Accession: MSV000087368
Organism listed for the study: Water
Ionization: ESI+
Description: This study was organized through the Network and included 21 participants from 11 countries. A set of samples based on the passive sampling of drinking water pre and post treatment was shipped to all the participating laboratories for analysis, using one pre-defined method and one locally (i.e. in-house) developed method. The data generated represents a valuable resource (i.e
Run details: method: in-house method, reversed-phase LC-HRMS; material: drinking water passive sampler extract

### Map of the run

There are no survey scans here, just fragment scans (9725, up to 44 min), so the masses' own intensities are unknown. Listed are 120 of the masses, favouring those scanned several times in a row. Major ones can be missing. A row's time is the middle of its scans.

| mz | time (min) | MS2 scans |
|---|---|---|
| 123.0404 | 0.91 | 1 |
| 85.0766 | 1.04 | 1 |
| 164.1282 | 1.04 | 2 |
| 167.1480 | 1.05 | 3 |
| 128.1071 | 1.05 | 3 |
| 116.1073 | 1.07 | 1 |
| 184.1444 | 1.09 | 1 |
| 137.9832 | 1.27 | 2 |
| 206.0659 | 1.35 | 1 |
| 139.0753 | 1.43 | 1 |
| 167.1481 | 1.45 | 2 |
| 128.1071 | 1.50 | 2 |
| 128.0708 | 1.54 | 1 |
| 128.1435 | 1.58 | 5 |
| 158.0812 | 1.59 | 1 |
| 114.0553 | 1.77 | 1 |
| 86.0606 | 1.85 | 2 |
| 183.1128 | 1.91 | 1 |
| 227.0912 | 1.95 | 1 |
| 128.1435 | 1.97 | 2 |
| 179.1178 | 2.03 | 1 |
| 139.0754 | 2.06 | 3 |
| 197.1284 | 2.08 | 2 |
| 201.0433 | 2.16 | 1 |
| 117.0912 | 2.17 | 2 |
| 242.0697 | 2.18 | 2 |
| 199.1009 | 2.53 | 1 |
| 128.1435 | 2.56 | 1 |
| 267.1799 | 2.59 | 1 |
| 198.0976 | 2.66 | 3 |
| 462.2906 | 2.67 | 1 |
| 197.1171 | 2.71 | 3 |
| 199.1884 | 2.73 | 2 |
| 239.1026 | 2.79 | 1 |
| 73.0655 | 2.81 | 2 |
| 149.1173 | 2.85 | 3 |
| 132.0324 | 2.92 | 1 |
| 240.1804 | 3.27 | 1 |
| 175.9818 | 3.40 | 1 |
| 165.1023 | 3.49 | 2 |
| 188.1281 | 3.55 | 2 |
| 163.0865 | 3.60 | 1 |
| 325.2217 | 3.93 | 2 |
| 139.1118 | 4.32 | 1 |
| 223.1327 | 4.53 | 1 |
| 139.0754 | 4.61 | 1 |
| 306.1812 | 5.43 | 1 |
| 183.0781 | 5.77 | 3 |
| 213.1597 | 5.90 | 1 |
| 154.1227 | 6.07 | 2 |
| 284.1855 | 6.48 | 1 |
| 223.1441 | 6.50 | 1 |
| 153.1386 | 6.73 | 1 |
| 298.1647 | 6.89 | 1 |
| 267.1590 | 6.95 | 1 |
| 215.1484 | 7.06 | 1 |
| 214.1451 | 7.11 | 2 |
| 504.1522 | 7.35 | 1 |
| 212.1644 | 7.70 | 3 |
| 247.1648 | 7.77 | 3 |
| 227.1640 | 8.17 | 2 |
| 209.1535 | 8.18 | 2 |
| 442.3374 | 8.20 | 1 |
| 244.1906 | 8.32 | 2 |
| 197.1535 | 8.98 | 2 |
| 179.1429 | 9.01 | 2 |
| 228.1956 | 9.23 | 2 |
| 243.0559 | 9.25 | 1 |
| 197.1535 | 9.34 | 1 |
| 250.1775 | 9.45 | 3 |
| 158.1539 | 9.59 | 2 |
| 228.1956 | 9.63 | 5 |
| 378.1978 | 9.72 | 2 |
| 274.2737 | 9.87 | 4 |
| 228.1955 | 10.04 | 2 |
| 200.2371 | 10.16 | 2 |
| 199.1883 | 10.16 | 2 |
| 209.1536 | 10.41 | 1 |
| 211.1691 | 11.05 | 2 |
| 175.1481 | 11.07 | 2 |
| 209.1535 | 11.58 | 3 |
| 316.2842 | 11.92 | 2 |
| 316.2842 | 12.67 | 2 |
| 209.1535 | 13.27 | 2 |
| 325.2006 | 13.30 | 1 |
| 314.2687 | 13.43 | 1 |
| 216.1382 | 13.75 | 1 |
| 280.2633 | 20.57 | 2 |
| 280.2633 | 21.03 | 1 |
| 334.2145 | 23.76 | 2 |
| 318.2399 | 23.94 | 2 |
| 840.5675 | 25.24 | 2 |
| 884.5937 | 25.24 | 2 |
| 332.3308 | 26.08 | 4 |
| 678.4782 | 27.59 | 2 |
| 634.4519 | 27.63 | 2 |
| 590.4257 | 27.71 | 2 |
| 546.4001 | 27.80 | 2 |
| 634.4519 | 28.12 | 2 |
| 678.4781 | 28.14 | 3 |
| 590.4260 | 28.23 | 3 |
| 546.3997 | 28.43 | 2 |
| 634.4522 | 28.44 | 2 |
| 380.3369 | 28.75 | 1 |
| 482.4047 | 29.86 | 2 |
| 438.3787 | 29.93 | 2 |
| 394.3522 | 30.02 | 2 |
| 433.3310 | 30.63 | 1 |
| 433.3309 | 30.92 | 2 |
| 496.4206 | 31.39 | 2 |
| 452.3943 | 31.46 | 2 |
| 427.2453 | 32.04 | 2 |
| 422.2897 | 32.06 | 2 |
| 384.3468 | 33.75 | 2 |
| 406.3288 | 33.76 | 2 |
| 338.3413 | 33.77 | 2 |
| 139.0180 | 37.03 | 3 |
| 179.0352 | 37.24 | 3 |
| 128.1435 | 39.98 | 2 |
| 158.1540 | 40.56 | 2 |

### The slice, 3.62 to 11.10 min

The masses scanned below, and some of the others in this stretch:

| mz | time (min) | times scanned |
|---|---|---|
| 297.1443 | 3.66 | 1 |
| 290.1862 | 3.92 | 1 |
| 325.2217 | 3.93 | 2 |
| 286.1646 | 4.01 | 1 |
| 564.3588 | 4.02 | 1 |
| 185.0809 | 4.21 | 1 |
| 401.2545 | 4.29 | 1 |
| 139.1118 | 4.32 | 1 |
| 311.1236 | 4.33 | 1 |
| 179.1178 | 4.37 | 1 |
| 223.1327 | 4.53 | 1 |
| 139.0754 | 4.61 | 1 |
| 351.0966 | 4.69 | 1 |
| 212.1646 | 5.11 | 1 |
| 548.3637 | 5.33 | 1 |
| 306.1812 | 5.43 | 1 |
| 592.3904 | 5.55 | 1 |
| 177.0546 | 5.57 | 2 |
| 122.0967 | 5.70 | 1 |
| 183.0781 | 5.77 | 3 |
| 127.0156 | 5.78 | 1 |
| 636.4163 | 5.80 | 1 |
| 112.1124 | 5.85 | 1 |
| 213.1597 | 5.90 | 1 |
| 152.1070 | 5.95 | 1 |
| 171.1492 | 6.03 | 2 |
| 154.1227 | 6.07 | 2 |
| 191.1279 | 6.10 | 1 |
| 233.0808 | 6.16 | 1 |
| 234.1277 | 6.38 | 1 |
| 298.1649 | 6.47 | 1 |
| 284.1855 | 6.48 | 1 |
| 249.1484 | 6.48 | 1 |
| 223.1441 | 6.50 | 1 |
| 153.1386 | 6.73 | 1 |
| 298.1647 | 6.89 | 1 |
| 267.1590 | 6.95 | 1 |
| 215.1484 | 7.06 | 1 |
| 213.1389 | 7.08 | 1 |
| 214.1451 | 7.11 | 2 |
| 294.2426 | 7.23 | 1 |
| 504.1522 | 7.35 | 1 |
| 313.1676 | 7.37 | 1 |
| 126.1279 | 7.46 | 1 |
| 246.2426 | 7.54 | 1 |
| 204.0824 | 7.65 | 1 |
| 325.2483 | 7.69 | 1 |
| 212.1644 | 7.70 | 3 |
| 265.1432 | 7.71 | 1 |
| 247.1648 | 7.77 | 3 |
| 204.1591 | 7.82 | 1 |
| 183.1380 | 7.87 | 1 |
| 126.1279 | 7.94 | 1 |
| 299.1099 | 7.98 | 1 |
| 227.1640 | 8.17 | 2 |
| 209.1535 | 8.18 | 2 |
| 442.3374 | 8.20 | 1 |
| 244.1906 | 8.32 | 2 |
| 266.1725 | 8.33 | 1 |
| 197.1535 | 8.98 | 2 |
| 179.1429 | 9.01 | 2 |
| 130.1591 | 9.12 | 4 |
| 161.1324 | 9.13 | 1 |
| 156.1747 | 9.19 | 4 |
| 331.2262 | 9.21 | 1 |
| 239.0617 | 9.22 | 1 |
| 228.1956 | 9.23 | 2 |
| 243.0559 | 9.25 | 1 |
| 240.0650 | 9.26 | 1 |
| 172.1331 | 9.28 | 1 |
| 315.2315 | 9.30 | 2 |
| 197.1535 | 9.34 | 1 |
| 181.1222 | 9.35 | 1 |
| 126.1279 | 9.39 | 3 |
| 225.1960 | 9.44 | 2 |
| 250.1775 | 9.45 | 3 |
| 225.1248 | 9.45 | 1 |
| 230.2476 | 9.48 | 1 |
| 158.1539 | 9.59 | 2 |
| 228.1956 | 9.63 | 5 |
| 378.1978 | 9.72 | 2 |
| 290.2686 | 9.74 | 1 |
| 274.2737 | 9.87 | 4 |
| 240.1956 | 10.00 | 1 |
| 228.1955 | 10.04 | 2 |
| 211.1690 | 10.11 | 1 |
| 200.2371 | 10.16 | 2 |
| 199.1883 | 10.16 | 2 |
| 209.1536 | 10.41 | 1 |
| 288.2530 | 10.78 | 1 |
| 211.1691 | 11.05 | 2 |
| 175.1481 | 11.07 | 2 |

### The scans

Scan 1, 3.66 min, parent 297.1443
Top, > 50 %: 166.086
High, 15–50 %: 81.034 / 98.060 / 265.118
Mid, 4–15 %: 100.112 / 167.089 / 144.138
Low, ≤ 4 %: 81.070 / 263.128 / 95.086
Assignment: Tentative composition C14H21N2O5+. Confidence 0.80.
Peaks:
  81.034: C5H5O+
  98.060: C5H8NO+
  100.112: C6H14N+
  144.138: C8H18NO+
  166.086: C9H12NO2+
  265.118: C13H17N2O4+

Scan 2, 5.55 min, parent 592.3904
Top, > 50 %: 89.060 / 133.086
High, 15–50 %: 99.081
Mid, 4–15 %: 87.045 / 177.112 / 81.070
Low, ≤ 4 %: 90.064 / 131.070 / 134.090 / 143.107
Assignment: C26H58NO13+; most likely C26H54O13 as [M+NH4]+. No structure assigned. Confidence 0.96. Likely class: Organooxygen compounds.
Peaks:
  81.070: C6H9+
  87.045: C4H7O2+
  89.060: C4H9O2+
  99.081: C6H11O+
  133.086: C6H13O3+
  177.112: C8H17O4+

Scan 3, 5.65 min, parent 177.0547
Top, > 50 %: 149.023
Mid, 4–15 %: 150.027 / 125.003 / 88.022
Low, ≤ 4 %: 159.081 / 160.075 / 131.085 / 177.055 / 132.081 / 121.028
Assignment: Tentative composition C10H9O3+. The call may need more than this one scan. Confidence 0.73.
Chance of each structure for C10H10O4 [M+H-H2O]+:
  Monoethyl phthalate, CCOC(=O)c1ccccc1C(=O)O, p=23%
  none of these, p=77%
Peaks:
  149.023: C8H5O3+
  177.055: C10H9O3+ precursor

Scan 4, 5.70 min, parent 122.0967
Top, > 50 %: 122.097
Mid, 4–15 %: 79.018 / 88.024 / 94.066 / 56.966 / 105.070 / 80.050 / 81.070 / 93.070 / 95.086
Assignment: Tentative composition C8H12N+. The call may need more than this one scan. Confidence 0.76.
Peaks:
  80.050: C5H6N+
  81.070: C6H9+
  93.070: C7H9+
  94.066: C6H8N+
  95.086: C7H11+
  105.070: C8H9+
  122.097: C8H12N+ precursor

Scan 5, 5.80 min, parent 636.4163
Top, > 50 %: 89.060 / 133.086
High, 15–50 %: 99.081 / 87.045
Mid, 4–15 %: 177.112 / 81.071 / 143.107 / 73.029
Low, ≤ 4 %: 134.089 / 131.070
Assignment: C28H62NO14+; most likely C28H58O14 as [M+NH4]+. No structure assigned. Confidence 0.97.
Peaks:
  73.029: C3H5O2+
  81.071: C6H9+
  87.045: C4H7O2+
  89.060: C4H9O2+
  99.081: C6H11O+
  133.086: C6H13O3+
  143.107: C8H15O2+
  177.112: C8H17O4+

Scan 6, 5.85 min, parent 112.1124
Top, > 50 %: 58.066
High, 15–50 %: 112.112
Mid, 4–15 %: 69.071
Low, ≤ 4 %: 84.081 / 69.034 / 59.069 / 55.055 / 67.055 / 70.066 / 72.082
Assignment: Tentative composition C7H14N+. The call may need more than this one scan. Confidence 0.52.
Chance of each structure for C7H14N [M]+:
  1,1-dimethyl-3,6-dihydro-2H-pyridin-1-ium, C[N+]1(C)CC=CCC1, p=18%
  none of these, p=82%
Peaks:
  58.066: C3H8N+
  69.071: C5H9+
  112.112: C7H14N+ precursor

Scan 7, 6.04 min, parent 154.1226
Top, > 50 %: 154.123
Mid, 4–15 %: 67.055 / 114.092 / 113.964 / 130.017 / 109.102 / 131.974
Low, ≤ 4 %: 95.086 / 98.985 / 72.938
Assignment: Composition C9H16NO+; not identified further. Confidence 0.97.
Peaks:
  67.055: C5H7+
  95.086: C7H11+
  109.102: C8H13+
  114.092: C6H12NO+
  154.123: C9H16NO+ precursor

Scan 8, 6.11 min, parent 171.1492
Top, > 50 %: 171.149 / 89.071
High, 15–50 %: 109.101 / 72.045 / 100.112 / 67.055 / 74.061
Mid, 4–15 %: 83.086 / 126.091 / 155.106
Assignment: C9H19N2O+; most likely C9H18N2O as [M+H]+. No structure assigned. Confidence 0.91.
Peaks:
  67.055: C5H7+
  72.045: C3H6NO+
  74.061: C3H8NO+
  83.086: C6H11+
  89.071: C3H9N2O+
  100.112: C6H14N+
  109.101: C8H13+
  126.091: C7H12NO+
  171.149: C9H19N2O+ precursor

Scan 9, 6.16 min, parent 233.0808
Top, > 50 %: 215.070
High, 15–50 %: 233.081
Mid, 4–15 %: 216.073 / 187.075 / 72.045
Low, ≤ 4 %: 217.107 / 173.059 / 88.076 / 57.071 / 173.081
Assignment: C13H13O4+; most likely C13H12O4 as [M+H]+. No structure assigned. Confidence 0.97.
Peaks:
  187.075: C12H11O2+
  215.070: C13H11O3+
  233.081: C13H13O4+ precursor

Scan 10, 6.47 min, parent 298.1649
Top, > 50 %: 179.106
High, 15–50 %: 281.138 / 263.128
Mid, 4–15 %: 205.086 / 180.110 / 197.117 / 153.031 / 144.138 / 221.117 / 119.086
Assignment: C15H24NO5+; most likely C15H20O5 as [M+NH4]+. No structure assigned. Confidence 0.99.
Peaks:
  119.086: C9H11+
  179.106: C11H15O2+
  197.117: C11H17O3+
  205.086: C12H13O3+
  221.117: C13H17O3+
  263.128: C15H19O4+
  281.138: C15H21O5+

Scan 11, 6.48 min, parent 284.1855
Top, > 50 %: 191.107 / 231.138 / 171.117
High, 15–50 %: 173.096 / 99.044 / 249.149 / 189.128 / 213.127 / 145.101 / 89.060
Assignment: C15H26NO4+; most likely C15H22O4 as [M+NH4]+. No structure assigned. Confidence 0.98.
Peaks:
  99.044: C5H7O2+
  145.101: C11H13+
  171.117: C13H15+
  173.096: C12H13O+
  189.128: C13H17O+
  191.107: C12H15O2+
  213.127: C15H17O+
  231.138: C15H19O2+
  249.149: C15H21O3+

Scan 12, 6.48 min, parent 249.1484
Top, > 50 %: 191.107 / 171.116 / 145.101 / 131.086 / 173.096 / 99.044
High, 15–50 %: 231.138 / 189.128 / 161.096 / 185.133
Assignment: Appears at about the same time as scan 11, and the two masses fit one molecule, C15H22O4, as [M+NH4]+ there and [M+H-H2O]+ here. So this ion is probably C15H21O3+.
Peaks:
  99.044: C5H7O2+
  131.086: C10H11+
  145.101: C11H13+
  161.096: C11H13O+
  171.116: C13H15+
  173.096: C12H13O+
  185.133: C14H17+
  189.128: C13H17O+
  191.107: C12H15O2+
  231.138: C15H19O2+

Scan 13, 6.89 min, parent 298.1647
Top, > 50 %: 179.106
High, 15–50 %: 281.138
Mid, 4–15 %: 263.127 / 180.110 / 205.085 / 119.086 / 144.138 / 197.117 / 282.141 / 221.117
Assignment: Composition C15H24NO5+; not identified further. Confidence 1.00.
Peaks:
  119.086: C9H11+
  179.106: C11H15O2+
  197.117: C11H17O3+
  205.085: C12H13O3+
  221.117: C13H17O3+
  263.127: C15H19O4+
  281.138: C15H21O5+

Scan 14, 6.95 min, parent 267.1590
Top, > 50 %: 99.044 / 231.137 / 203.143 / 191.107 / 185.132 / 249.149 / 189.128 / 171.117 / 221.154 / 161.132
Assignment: Composition C15H23O4+; not identified further. This scan alone may not settle the call. Confidence 0.97.
Peaks:
  99.044: C5H7O2+
  161.132: C12H17+
  171.117: C13H15+
  185.132: C14H17+
  189.128: C13H17O+
  191.107: C12H15O2+
  203.143: C14H19O+
  221.154: C14H21O2+
  249.149: C15H21O3+

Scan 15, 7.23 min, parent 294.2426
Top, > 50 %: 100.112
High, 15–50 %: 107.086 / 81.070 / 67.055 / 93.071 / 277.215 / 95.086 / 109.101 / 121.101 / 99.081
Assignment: Composition C18H32NO2+; not identified further. Confidence 1.00.
Peaks:
  67.055: C5H7+
  81.070: C6H9+
  93.071: C7H9+
  95.086: C7H11+
  99.081: C6H11O+
  107.086: C8H11+
  109.101: C8H13+
  121.101: C9H13+
  277.215: C18H29O2+

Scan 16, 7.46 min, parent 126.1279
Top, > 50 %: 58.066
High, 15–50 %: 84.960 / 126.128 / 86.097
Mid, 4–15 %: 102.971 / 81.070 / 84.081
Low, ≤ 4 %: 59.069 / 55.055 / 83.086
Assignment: Composition C8H16N+; not identified further. Possibly formed in the source. Confidence 0.97.
Peaks:
  58.066: C3H8N+
  81.070: C6H9+
  84.081: C5H10N+
  86.097: C5H12N+
  126.128: C8H16N+ precursor

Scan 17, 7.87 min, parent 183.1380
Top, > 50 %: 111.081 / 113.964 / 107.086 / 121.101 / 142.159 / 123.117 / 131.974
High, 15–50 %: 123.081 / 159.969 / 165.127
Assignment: C11H19O2+; most likely C11H18O2 as [M+H]+. No structure assigned. Confidence 0.95.
Peaks:
  107.086: C8H11+
  111.081: C7H11O+
  121.101: C9H13+
  123.081: C8H11O+
  123.117: C9H15+
  165.127: C11H17O+

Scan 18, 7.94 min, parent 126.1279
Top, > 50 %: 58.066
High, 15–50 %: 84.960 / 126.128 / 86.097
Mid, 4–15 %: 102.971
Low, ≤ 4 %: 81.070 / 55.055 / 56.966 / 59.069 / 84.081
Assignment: Composition C8H16N+; not identified further. Possibly formed in the source. Confidence 0.97.
Peaks:
  58.066: C3H8N+
  86.097: C5H12N+
  126.128: C8H16N+ precursor

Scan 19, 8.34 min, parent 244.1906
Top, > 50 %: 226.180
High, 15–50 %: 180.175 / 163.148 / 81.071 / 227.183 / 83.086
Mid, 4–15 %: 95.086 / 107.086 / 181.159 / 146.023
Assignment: C13H26NO3+; most likely C13H25NO3 as [M+H]+. No structure assigned. Confidence 0.96.
Chance of each structure for C13H25NO3 [M+H]+:
  13-amino-13-oxotridecanoic acid, NC(=O)CCCCCCCCCCCC(=O)O (in silico), p=21%
  none of these, p=79%
Peaks:
  81.071: C6H9+
  83.086: C6H11+
  95.086: C7H11+
  107.086: C8H11+
  163.148: C12H19+
  180.175: C12H22N+
  181.159: C12H21O+
  226.180: C13H24NO2+

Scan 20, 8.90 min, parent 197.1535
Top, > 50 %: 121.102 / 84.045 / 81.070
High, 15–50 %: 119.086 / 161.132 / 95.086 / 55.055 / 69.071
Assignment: Composition C12H21O2+; not identified further. Confidence 1.00.
Peaks:
  55.055: C4H7+
  69.071: C5H9+
  81.070: C6H9+
  95.086: C7H11+
  119.086: C9H11+
  121.102: C9H13+
  161.132: C12H17+

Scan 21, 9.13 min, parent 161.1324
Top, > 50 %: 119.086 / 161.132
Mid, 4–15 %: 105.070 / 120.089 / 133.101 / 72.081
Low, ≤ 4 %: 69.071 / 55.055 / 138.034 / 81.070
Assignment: Composition C12H17+; not identified further. Confidence 1.00.
Peaks:
  105.070: C8H9+
  119.086: C9H11+
  133.101: C10H13+
  161.132: C12H17+ precursor

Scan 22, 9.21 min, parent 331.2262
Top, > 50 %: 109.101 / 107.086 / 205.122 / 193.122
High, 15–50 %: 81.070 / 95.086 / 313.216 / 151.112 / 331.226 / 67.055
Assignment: C21H31O3+; most likely C21H30O3 as [M+H]+. No structure assigned. Confidence 0.90.
Peaks:
  67.055: C5H7+
  81.070: C6H9+
  95.086: C7H11+
  107.086: C8H11+
  109.101: C8H13+
  151.112: C10H15O+
  193.122: C12H17O2+
  205.122: C13H17O2+
  313.216: C21H29O2+
  331.226: C21H31O3+ precursor

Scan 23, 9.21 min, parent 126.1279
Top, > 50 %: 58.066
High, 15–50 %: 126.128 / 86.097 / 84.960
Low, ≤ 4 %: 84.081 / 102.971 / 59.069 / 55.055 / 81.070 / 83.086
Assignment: Composition C8H16N+; not identified further. Possibly formed in the source. Confidence 0.97.
Peaks:
  58.066: C3H8N+
  86.097: C5H12N+
  126.128: C8H16N+ precursor

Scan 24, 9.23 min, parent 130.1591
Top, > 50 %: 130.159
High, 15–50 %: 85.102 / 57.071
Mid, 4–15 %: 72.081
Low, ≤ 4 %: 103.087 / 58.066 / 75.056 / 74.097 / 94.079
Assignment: Composition C8H20N+; not identified further. Confidence 0.97.
Peaks:
  57.071: C4H9+
  72.081: C4H10N+
  85.102: C6H13+
  130.159: C8H20N+ precursor

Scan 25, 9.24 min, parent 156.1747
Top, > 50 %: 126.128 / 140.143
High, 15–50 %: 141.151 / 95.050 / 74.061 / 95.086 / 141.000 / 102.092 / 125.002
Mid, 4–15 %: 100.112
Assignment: Composition C10H22N+; not identified further. Confidence 0.98.
Peaks:
  100.112: C6H14N+
  126.128: C8H16N+
  140.143: C9H18N+

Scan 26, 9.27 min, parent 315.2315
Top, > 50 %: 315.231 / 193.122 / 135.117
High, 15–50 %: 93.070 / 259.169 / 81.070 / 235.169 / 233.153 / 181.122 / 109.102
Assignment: C21H31O2+; most likely C21H30O2 as [M+H]+. No structure assigned. Confidence 0.95.
Chance of each structure for C21H30O2 [M+H]+:
  delta9-Tetrahydrocannabinol, CCCCCc1cc(O)c2c(c1)OC(C)(C)C1CCC(C)=CC21, p=21%
  Cannabidiol, C=C(C)C1CCC(C)=CC1c1c(O)cc(CCCCC)cc1O, p=19%
  Isotetrahydrocannabinol, C=C(C)C1CCC2(C)CC1c1c(O)cc(CCCCC)cc1O2, p=4%
  C=C(C)C1CCC=C(C)C1c1c(O)cc(CCCCC)cc1O, p=4%
  CC=CC1CCC(C)=CC1c1c(O)cc(CCCCC)cc1O, p=4%
  none of these, p=48%
Peaks:
  81.070: C6H9+
  93.070: C7H9+
  109.102: C8H13+
  135.117: C10H15+
  181.122: C11H17O2+
  193.122: C12H17O2+
  233.153: C15H21O2+
  235.169: C15H23O2+
  259.169: C17H23O2+
  315.231: C21H31O2+ precursor

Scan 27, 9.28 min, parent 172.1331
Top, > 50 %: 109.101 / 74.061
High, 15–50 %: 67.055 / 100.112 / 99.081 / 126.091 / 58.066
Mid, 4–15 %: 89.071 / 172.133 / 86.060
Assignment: Composition C9H18NO2+; not identified further. Confidence 1.00.
Peaks:
  67.055: C5H7+
  99.081: C6H11O+
  109.101: C8H13+
  172.133: C9H18NO2+ precursor

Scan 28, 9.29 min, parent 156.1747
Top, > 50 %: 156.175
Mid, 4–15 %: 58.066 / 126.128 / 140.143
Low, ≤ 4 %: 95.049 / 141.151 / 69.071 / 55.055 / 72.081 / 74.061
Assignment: Composition C10H22N+; not identified further. Confidence 1.00.
Chance of each structure for C10H22N [M]+:
  1,1,4,4-tetramethylazepan-1-ium, CC1(C)CCC[N+](C)(C)CC1, p=10%
  1,1,2,2,3,3-hexamethylpyrrolidin-1-ium, CC1(C)CC[N+](C)(C)C1(C)C, p=4%
  none of these, p=86%
Peaks:
  55.055: C4H7+
  58.066: C3H8N+
  69.071: C5H9+
  72.081: C4H10N+
  126.128: C8H16N+
  140.143: C9H18N+
  156.175: C10H22N+ precursor

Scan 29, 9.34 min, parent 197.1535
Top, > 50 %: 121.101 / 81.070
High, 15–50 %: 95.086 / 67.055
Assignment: Composition C12H21O2+; not identified further. Confidence 1.00.
Peaks:
  67.055: C5H7+
  81.070: C6H9+
  95.086: C7H11+
  121.101: C9H13+

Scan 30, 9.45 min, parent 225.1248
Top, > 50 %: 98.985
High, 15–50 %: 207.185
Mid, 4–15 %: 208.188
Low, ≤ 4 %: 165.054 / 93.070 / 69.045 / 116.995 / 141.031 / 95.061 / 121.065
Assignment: C9H22O4P+; most likely C9H21O4P as [M+H]+. No structure assigned. Confidence 0.97.
Peaks:
  98.985: H4O4P+

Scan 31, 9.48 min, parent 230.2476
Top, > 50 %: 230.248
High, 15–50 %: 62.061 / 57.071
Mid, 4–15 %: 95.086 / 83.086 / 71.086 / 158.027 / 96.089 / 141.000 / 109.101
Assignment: C14H32NO+; most likely C14H31NO as [M+H]+. No structure assigned. Confidence 0.92.
Peaks:
  57.071: C4H9+
  62.061: C2H8NO+
  71.086: C5H11+
  83.086: C6H11+
  95.086: C7H11+
  109.101: C8H13+
  230.248: C14H32NO+ precursor

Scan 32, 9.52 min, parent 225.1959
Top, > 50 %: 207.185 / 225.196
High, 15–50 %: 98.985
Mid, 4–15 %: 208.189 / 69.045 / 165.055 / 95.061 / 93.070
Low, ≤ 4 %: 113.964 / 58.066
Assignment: C13H25N2O+; most likely C13H24N2O as [M+H]+. No structure assigned. Confidence 0.87.
Peaks:
  69.045: C3H5N2+
  93.070: C7H9+
  95.061: C5H7N2+
  207.185: C13H23N2+
  225.196: C13H25N2O+ precursor

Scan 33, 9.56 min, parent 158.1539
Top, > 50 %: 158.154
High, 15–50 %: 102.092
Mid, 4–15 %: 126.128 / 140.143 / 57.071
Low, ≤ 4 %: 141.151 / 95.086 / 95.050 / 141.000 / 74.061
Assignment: C9H20NO+; most likely C9H19NO as [M+H]+. No structure assigned. Confidence 0.95.
Peaks:
  57.071: C4H9+
  74.061: C3H8NO+
  95.086: C7H11+
  102.092: C5H12NO+
  126.128: C8H16N+
  140.143: C9H18N+
  158.154: C9H20NO+ precursor

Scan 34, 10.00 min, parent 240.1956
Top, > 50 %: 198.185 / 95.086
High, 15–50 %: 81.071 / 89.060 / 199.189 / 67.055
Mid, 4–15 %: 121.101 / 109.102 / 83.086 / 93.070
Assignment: Composition C14H26NO2+; not identified further. Confidence 0.99.
Peaks:
  67.055: C5H7+
  81.071: C6H9+
  83.086: C6H11+
  93.070: C7H9+
  95.086: C7H11+
  109.102: C8H13+
  121.101: C9H13+
  198.185: C12H24NO+

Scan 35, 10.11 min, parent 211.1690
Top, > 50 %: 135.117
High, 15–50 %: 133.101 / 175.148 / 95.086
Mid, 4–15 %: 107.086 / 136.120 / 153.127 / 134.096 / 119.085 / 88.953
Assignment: C13H23O2+; most likely C13H22O2 as [M+H]+. No structure assigned. Confidence 0.98.
Peaks:
  95.086: C7H11+
  107.086: C8H11+
  133.101: C10H13+
  135.117: C10H15+
  153.127: C10H17O+
  175.148: C13H19+

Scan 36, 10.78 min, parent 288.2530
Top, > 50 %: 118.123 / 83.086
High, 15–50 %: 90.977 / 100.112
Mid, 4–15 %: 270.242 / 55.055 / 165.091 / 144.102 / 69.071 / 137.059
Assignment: C16H34NO3+; most likely C16H33NO3 as [M+H]+. No structure assigned. Confidence 0.95.
Peaks:
  55.055: C4H7+
  69.071: C5H9+
  83.086: C6H11+
  100.112: C6H14N+
  118.123: C6H16NO+
  144.102: C7H14NO2+
  270.242: C16H32NO2+

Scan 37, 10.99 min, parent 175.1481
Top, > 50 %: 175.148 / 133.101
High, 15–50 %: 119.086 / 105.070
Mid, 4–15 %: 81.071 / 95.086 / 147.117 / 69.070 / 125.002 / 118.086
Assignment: Composition C13H19+; not identified further. Confidence 1.00.
Chance of each structure for C13H20O [M+H-H2O]+:
  2,5,5-trimethyl-1,3,6,7-tetrahydronaphthalen-2-ol, CC1(O)CC=C2C(=CCCC2(C)C)C1, p=12%
  CC1=CC2=CC(O)CC(C)(C)C2CC1 (in silico), p=3%
  none of these, p=85%
Peaks:
  69.070: C5H9+
  81.071: C6H9+
  95.086: C7H11+
  105.070: C8H9+
  119.086: C9H11+
  133.101: C10H13+
  147.117: C11H15+
  175.148: C13H19+ precursor

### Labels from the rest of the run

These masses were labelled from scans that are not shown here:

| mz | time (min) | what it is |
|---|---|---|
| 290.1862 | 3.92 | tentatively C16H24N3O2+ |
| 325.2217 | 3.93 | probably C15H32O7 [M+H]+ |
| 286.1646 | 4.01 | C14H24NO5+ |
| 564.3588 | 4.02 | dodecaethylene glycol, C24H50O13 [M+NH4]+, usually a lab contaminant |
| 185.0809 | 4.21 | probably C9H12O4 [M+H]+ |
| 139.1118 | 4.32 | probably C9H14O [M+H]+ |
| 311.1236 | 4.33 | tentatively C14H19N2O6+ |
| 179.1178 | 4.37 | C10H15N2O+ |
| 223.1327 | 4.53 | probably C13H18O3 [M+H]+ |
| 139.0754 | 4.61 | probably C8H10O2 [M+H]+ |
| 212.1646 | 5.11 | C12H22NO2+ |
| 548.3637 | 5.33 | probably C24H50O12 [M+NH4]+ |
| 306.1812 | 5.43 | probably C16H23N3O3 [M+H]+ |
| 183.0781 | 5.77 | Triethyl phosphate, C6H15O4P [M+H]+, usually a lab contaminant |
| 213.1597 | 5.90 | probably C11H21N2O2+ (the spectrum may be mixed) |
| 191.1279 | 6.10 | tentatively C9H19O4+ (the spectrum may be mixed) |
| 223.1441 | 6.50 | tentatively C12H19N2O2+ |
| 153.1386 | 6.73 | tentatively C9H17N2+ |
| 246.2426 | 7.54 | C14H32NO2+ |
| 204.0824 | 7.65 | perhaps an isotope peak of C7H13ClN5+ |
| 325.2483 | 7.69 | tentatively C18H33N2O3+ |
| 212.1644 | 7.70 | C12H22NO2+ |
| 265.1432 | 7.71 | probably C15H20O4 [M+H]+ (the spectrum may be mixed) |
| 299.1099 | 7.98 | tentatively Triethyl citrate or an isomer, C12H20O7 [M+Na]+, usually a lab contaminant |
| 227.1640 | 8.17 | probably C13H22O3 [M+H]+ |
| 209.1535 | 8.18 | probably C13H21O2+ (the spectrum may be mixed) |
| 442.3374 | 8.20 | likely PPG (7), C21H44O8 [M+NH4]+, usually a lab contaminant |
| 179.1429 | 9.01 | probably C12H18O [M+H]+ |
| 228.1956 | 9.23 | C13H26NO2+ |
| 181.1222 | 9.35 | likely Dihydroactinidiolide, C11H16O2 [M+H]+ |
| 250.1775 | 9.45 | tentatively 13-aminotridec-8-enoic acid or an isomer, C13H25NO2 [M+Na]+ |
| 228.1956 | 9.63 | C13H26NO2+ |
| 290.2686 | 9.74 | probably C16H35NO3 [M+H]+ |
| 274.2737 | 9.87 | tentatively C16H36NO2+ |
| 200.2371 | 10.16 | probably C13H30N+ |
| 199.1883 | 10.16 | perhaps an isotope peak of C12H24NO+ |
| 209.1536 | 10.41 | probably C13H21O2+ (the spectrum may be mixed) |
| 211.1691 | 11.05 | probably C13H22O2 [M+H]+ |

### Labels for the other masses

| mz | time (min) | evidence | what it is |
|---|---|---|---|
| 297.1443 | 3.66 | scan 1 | tentatively C14H21N2O5+ |
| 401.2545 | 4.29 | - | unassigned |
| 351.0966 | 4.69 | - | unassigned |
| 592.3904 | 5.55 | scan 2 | probably C26H54O13 [M+NH4]+ |
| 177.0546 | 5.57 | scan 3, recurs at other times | tentatively C10H9O3+ (perhaps background, or a peak's tail) |
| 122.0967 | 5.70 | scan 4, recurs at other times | tentatively C8H12N+ (perhaps background, or a peak's tail) |
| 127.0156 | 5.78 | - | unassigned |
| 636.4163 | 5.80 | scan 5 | probably C28H58O14 [M+NH4]+ |
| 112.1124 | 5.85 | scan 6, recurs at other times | tentatively C7H14N+ (perhaps background, or a peak's tail) |
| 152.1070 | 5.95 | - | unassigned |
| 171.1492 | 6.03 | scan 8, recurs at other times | probably C9H18N2O [M+H]+ (perhaps background, or a peak's tail) |
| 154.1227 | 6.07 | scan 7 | C9H16NO+ |
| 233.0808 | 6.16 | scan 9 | probably C13H12O4 [M+H]+ |
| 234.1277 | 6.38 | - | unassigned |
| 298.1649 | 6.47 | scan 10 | probably C15H20O5 [M+NH4]+ |
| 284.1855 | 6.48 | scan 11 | probably C15H22O4 [M+NH4]+ |
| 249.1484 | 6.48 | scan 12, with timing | probably [M+H-H2O]+ of the molecule that gives 284.1855 (C15H22O4) |
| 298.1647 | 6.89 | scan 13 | C15H24NO5+ |
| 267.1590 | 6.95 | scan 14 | probably C15H23O4+ |
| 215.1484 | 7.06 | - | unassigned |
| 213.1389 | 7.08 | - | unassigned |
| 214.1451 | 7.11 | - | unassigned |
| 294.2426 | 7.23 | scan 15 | C18H32NO2+ |
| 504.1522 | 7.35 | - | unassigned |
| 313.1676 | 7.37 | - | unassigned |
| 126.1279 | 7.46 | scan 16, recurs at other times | probably C8H16N+ (perhaps background, or a peak's tail) |
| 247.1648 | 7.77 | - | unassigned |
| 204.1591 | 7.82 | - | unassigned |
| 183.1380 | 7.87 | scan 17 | probably C11H18O2 [M+H]+ |
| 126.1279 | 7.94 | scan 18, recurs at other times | probably C8H16N+ (perhaps background, or a peak's tail) |
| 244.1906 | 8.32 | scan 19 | probably C13H25NO3 [M+H]+ |
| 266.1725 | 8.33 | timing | probably [M+Na]+ of the molecule that gives 244.1906 (C13H25NO3) |
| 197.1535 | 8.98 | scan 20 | C12H21O2+ |
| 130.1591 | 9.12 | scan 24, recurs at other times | C8H20N+ (perhaps background, or a peak's tail) |
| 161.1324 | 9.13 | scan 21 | C12H17+ |
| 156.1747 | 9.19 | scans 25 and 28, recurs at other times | C10H22N+ (perhaps background, or a peak's tail) |
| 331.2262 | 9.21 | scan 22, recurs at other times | probably C21H30O3 [M+H]+ (perhaps background, or a peak's tail) |
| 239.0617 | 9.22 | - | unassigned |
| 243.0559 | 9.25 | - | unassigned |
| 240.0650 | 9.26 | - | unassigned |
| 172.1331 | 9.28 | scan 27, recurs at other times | C9H18NO2+ (perhaps background, or a peak's tail) |
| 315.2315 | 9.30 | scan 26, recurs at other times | probably C21H30O2 [M+H]+ (perhaps background, or a peak's tail) |
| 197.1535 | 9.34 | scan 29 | C12H21O2+ |
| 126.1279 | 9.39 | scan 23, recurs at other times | probably C8H16N+ (perhaps background, or a peak's tail) |
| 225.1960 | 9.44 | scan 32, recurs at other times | probably C13H24N2O [M+H]+ (perhaps background, or a peak's tail) |
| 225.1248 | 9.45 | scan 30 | probably C9H21O4P [M+H]+ |
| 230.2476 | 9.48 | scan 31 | probably C14H31NO [M+H]+ |
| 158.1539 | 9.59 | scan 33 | probably C9H19NO [M+H]+ |
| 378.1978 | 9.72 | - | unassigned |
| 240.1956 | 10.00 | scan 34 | C14H26NO2+ |
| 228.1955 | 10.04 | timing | probably [M+NH4]+ of the molecule that gives 211.1690 (C13H22O2) |
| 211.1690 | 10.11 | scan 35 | probably C13H22O2 [M+H]+ |
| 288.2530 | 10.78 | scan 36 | probably C16H33NO3 [M+H]+ |
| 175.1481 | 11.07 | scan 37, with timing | probably [M+H-2H2O]+ of the molecule that gives 211.1691 (C13H22O2) |

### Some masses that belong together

- At 6.48 min, 2 masses probably come from one molecule, C15H22O4: 284.1855 [M+NH4]+ and 249.1484 [M+H-H2O]+.
- At 8.32 min, 2 masses probably come from one molecule, C13H25NO3: 244.1906 [M+H]+ and 266.1725 [M+Na]+.
- At 10.11 min, 2 masses probably come from one molecule, C13H22O2: 211.1690 [M+H]+ and 228.1955 [M+NH4]+.
- At 11.05 min, 2 masses probably come from one molecule, C13H22O2: 211.1691 [M+H]+ and 175.1481 [M+H-2H2O]+.